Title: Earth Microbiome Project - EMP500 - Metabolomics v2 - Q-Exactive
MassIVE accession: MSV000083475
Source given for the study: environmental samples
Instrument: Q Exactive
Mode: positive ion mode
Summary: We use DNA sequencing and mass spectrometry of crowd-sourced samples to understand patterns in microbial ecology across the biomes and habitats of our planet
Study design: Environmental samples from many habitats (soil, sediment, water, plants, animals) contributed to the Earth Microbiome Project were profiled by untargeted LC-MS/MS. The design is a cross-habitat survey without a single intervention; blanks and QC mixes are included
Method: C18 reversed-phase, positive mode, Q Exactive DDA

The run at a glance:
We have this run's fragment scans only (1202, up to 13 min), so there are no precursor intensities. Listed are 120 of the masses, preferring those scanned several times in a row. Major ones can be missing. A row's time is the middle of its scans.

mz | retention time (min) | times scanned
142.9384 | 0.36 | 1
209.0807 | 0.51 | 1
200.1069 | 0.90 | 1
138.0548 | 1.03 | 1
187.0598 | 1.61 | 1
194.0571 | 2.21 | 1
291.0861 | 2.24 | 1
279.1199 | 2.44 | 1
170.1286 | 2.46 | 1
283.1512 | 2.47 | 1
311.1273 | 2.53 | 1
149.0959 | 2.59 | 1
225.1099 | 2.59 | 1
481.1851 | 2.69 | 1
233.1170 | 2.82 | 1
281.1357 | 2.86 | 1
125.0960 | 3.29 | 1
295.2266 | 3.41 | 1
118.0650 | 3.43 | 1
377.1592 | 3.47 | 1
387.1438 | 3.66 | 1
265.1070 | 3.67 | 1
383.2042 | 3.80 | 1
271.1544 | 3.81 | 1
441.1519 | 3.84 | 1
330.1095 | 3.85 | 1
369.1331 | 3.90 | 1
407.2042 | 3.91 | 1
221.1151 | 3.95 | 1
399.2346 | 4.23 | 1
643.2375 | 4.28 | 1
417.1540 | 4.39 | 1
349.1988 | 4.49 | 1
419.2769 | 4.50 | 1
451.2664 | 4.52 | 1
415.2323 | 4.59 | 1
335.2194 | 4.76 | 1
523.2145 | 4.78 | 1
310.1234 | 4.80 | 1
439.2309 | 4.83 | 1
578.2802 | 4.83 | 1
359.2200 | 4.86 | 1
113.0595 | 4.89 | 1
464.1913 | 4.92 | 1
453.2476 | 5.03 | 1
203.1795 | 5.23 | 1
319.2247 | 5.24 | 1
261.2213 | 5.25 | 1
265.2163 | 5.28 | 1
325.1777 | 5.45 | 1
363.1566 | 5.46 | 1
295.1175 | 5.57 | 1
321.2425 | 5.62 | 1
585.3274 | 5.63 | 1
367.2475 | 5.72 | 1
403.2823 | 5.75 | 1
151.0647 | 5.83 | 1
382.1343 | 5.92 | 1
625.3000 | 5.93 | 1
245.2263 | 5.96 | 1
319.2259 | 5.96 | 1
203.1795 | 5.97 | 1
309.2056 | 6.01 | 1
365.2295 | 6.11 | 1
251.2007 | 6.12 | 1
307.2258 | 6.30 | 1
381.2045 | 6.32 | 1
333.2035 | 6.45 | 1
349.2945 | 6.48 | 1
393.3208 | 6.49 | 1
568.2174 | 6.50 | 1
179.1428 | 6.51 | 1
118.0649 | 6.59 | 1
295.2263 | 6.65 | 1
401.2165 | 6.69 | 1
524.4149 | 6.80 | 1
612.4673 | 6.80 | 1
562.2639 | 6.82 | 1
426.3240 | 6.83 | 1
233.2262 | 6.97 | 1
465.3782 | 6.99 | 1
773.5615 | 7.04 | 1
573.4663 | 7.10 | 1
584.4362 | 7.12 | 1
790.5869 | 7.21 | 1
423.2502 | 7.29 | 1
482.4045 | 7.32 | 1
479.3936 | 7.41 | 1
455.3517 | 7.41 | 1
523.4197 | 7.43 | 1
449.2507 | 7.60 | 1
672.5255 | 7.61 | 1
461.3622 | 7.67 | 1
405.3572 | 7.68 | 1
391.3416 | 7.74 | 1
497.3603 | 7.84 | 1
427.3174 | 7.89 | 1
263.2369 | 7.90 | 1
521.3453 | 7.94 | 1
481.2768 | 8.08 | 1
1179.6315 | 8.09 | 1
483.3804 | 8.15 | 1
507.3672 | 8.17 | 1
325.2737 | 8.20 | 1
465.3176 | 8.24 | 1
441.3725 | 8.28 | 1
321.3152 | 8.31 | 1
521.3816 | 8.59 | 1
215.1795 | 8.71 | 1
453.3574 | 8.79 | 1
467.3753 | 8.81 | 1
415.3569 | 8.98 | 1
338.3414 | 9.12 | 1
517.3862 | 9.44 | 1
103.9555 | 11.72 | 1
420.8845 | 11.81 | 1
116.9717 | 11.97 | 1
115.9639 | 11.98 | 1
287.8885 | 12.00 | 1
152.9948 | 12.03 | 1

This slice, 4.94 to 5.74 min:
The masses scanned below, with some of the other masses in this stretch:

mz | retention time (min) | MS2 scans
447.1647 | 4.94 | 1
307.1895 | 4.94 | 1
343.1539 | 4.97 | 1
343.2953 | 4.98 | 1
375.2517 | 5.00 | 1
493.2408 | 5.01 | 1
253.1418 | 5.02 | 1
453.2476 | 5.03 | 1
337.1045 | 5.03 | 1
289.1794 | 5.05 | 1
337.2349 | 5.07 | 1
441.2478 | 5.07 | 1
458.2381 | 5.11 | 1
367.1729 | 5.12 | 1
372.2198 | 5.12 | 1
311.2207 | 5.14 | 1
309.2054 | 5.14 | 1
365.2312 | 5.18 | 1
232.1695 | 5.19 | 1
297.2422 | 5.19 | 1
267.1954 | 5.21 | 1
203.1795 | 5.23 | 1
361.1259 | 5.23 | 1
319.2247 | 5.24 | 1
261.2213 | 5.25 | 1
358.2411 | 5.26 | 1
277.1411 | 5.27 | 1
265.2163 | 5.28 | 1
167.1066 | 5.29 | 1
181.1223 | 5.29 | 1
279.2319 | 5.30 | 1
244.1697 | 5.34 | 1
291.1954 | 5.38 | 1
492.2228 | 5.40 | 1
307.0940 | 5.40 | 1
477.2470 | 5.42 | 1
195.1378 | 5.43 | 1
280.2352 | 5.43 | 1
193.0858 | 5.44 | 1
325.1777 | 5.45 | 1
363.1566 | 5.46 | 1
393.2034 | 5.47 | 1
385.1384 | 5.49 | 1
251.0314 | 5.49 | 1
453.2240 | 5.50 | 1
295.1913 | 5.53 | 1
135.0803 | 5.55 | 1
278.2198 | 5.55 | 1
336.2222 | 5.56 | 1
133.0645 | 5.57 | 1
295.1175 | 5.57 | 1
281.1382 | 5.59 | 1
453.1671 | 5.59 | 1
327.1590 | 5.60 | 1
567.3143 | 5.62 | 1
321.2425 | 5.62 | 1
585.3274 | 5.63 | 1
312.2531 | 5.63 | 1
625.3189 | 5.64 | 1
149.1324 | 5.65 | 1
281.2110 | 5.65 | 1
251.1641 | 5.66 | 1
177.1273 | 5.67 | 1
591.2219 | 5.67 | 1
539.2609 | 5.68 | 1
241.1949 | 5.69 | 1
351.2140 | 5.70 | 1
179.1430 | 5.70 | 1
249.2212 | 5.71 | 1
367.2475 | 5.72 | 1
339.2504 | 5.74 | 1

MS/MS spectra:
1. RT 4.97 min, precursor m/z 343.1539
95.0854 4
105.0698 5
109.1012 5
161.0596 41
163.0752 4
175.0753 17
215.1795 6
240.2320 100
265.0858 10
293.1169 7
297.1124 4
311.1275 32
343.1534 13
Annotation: Precursor loses CH4O to 311.1275. Tentative composition C20H23O5+.

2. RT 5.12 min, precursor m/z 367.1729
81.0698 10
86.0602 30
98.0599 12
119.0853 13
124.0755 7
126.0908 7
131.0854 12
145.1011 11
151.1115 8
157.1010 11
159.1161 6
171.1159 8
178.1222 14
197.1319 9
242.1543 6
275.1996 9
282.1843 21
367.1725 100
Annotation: Tentative composition C17H28NaO7+. Another ion of the same compound would help confirm this.

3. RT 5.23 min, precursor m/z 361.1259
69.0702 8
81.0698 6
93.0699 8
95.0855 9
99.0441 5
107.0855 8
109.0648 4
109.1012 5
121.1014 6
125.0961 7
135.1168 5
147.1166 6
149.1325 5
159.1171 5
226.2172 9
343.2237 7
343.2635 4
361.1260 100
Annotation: Low-mass fragments fit 125.0961 C8H13O+, 107.0855 C8H11+, 95.0855 C7H11+, 93.0699 C7H9+, 69.0702 C5H9+.

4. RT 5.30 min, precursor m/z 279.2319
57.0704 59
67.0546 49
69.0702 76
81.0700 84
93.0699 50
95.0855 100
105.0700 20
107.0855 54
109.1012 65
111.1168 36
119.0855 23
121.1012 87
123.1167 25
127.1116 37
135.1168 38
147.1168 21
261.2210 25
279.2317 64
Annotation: The ion is C18H31O2+.

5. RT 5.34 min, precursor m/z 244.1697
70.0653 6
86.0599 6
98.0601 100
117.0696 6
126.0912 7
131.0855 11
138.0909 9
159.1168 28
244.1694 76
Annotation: Tentative composition C16H22NO+.

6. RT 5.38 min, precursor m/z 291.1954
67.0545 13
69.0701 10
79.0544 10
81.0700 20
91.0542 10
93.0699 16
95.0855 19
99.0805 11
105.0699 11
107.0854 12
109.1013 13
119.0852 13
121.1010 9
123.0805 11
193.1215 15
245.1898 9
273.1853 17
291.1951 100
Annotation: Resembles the [M+H]+ spectrum of FA 18:4 (m/z 277.2162); the precursor differs by +O -H2. (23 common, 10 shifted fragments) Likely C18H26O3, observed as [M+H]+. Reads as CH2 oxidized to a carbonyl. The link is tentative.

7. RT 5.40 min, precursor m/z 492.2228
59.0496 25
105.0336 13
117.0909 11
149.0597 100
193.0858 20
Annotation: C25H34NO9+; most likely C25H30O9 as [M+NH4]+. No structure assigned.

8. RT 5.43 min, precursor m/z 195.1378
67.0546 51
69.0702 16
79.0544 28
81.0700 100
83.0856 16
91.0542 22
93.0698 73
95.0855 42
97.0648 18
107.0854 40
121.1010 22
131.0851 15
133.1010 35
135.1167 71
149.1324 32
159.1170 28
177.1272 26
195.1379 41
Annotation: The ion is C12H19O2+.

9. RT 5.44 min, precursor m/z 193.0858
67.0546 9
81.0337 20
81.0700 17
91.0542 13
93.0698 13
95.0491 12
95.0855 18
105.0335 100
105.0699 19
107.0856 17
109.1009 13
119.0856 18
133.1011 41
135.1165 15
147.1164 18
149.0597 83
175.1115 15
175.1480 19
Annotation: The ion is C11H13O3+.

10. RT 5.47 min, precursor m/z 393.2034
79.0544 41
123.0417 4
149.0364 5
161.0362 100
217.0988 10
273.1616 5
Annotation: Low-mass fragments fit 79.0544 C6H7+. Candidate ion formulas, none certain: C18H34O7P+, score 0.45; C23H30NaO4+, score 0.11.

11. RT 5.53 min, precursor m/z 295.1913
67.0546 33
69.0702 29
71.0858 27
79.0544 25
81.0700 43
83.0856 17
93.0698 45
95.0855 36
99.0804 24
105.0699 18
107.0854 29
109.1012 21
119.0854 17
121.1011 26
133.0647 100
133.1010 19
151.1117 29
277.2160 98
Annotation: The ion is C17H27O4+.

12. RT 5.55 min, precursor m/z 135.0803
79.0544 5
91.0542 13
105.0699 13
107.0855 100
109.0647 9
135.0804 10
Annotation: The ion is C9H11O+.

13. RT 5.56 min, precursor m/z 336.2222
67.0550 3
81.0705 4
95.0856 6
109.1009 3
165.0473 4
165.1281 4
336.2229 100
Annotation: C18H32NaO4+; most likely C18H32O4 as [M+Na]+. No structure assigned. What was isolated is the M+1 isotope of that ion.

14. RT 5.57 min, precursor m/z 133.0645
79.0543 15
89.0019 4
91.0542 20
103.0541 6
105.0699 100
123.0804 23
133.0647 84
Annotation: The ion is C9H9O+.

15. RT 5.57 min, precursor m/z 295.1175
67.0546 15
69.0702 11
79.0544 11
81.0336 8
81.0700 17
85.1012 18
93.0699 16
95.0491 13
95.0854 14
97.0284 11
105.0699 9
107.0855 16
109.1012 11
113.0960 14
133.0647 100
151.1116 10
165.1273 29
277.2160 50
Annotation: The ion is C15H19O6+.

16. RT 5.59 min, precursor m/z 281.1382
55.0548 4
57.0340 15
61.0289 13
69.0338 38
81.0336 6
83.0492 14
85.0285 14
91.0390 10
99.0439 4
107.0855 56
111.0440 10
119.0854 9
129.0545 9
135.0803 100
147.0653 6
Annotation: The ion is C15H21O5+.
Candidates for C15H22O6 [M+H-H2O]+, with the chance of each:
  Cc1ccc(C2OC(CO)C(O)C(C(O)CO)O2)cc1C, p=27%
  Cc1ccc(C2OCC(O)C(C(O)C(O)CO)O2)cc1C, p=9%
  Cc1ccc(C2OCC(O)C(C(O)C(O)CO)O2)c(C)c1, p=7%
  none of these, p=57%

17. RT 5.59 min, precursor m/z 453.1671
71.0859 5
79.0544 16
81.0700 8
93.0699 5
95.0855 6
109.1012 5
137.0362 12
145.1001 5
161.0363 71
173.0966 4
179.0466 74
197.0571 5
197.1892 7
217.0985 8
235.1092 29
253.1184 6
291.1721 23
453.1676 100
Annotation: C24H30KO6+; most likely C24H30O6 as [M+K]+. No structure assigned. This scan alone may not settle the call.

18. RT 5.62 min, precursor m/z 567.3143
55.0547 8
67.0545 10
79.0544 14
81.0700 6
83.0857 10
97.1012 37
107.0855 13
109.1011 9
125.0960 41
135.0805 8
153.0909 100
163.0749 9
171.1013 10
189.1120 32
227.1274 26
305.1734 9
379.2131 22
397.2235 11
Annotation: Tentative composition C30H47O10+. Another ion of the same compound would help confirm this.

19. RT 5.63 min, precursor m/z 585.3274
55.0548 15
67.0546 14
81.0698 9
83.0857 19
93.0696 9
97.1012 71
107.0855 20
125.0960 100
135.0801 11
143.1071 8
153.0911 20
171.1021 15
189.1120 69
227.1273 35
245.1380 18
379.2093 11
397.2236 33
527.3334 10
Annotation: Tentative composition C30H49O11+.

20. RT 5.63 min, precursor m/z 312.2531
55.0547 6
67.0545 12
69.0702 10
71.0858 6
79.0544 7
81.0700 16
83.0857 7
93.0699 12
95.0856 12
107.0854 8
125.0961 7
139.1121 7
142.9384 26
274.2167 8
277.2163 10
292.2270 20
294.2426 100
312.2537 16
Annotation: The ion is C18H34NO3+.

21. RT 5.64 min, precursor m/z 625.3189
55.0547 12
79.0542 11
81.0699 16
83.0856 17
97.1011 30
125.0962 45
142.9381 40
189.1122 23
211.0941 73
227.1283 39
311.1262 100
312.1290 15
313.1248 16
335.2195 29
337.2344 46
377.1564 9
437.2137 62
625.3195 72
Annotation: Tentative composition C30H50NaO12+.

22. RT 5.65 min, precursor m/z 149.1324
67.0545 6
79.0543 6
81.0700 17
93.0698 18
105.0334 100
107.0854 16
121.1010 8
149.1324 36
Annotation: Precursor loses C3H6 to 107.0854, C4H8 to 93.0698, C5H8 to 81.0700. The ion is C11H17+.

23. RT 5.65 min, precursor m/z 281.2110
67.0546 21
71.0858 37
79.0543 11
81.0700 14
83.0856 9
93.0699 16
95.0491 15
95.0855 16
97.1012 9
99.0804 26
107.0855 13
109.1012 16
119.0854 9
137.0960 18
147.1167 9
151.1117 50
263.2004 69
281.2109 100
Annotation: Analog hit: FA 18:3;O2 | [M+H-H2O]+ | delta -12.0000 | -C. (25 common, 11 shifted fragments) Ion formula C17H29O3+. The formula is firmer than the structure.

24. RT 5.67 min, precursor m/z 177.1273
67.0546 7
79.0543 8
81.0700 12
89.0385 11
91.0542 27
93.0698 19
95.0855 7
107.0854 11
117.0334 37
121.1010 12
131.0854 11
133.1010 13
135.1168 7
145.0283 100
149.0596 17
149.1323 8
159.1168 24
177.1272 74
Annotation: Precursor loses H2O to 159.1168, C2H6O to 131.0854. The ion is C12H17O+.

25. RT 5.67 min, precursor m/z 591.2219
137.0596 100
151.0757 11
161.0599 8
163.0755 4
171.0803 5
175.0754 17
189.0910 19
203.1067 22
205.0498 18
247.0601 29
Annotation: Low-mass fragments fit 151.0757 C9H11O2+. Candidate ion formulas, none certain: C33H35O10+, score 0.82. The first would be C33H34O10 as [M+H]+.

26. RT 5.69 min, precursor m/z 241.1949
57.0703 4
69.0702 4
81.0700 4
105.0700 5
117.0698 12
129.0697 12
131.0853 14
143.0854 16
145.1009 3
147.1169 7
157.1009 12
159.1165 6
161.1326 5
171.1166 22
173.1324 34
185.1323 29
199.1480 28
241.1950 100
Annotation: The ion is C18H25+.

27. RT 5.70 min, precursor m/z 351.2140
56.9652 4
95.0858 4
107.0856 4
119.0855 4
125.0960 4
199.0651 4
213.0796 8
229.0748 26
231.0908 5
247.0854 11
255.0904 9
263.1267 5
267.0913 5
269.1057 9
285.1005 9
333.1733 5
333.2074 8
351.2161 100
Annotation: Tentative composition C18H32NaO5+. The call may need more than this one scan.

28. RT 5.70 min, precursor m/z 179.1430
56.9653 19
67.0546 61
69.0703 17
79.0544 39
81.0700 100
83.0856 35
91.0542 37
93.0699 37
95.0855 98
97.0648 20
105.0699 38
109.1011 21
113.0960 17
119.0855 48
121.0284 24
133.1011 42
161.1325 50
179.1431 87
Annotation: The ion is C12H19O+.

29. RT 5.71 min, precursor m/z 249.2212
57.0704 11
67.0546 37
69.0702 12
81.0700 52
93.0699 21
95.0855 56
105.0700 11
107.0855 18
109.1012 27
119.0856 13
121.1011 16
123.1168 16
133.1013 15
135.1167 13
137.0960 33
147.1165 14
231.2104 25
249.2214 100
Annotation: The ion is C17H29O+.

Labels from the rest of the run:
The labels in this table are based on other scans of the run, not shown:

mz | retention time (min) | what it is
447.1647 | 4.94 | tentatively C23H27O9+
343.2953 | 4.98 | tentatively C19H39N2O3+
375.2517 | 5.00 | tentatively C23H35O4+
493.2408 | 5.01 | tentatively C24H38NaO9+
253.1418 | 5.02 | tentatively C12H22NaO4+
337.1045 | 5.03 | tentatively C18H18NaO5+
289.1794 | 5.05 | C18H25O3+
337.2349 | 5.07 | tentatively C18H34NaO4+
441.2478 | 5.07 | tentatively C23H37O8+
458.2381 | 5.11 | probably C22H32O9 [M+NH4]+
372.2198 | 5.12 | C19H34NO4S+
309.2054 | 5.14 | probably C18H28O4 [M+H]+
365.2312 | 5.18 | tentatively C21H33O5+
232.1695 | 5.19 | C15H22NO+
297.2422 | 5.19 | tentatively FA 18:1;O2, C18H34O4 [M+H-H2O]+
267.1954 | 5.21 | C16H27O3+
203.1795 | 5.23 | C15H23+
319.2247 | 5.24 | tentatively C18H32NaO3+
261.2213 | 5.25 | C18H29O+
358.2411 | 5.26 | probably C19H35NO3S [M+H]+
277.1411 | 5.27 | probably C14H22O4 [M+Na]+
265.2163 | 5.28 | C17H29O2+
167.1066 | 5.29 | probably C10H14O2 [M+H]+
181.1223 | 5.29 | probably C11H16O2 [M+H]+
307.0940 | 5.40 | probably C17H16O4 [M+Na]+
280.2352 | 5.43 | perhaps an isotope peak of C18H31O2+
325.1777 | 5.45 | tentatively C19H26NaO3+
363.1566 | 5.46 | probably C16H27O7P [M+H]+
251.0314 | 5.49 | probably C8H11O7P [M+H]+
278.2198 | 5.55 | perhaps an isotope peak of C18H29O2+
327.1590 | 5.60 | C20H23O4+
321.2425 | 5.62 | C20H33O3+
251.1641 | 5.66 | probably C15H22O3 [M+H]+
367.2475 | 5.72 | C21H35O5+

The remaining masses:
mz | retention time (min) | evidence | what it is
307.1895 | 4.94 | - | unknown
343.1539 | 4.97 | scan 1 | tentatively C20H23O5+
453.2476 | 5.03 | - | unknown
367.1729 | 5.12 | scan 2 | tentatively C17H28NaO7+
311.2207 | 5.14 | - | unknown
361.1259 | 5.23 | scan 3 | unknown
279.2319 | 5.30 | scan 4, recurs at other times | C18H31O2+ (perhaps background, or a peak's tail)
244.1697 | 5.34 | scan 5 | tentatively C16H22NO+
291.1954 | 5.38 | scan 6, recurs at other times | probably C18H26O3 [M+H]+ (perhaps background, or a peak's tail)
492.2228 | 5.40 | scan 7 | probably C25H30O9 [M+NH4]+
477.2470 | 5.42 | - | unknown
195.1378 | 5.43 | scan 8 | C12H19O2+
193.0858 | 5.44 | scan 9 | C11H13O3+
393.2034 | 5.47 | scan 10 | unknown
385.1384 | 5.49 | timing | probably [M+Na]+ of the molecule that gives 363.1566 (C16H27O7P)
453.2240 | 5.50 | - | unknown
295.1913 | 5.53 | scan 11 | C17H27O4+
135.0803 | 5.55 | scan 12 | C9H11O+
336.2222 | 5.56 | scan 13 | perhaps an isotope peak of C18H32NaO4+
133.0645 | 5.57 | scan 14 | C9H9O+
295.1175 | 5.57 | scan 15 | C15H19O6+
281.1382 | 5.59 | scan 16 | C15H21O5+
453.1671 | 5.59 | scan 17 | probably C24H30O6 [M+K]+
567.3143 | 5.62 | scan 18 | tentatively C30H47O10+
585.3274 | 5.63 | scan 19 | tentatively C30H49O11+
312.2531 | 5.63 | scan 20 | C18H34NO3+
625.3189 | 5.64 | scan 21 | tentatively C30H50NaO12+
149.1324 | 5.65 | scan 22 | probably C11H17+
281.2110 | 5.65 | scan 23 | C17H29O3+
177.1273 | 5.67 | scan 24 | probably C12H17O+
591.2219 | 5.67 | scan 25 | unknown
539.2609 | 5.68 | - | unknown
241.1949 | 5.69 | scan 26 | C18H25+
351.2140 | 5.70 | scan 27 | tentatively C18H32NaO5+
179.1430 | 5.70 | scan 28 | C12H19O+
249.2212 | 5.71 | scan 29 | C17H29O+
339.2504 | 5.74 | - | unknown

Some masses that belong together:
- At 5.46 min, 2 masses probably come from one molecule, C16H27O7P: 363.1566 [M+H]+ and 385.1384 [M+Na]+.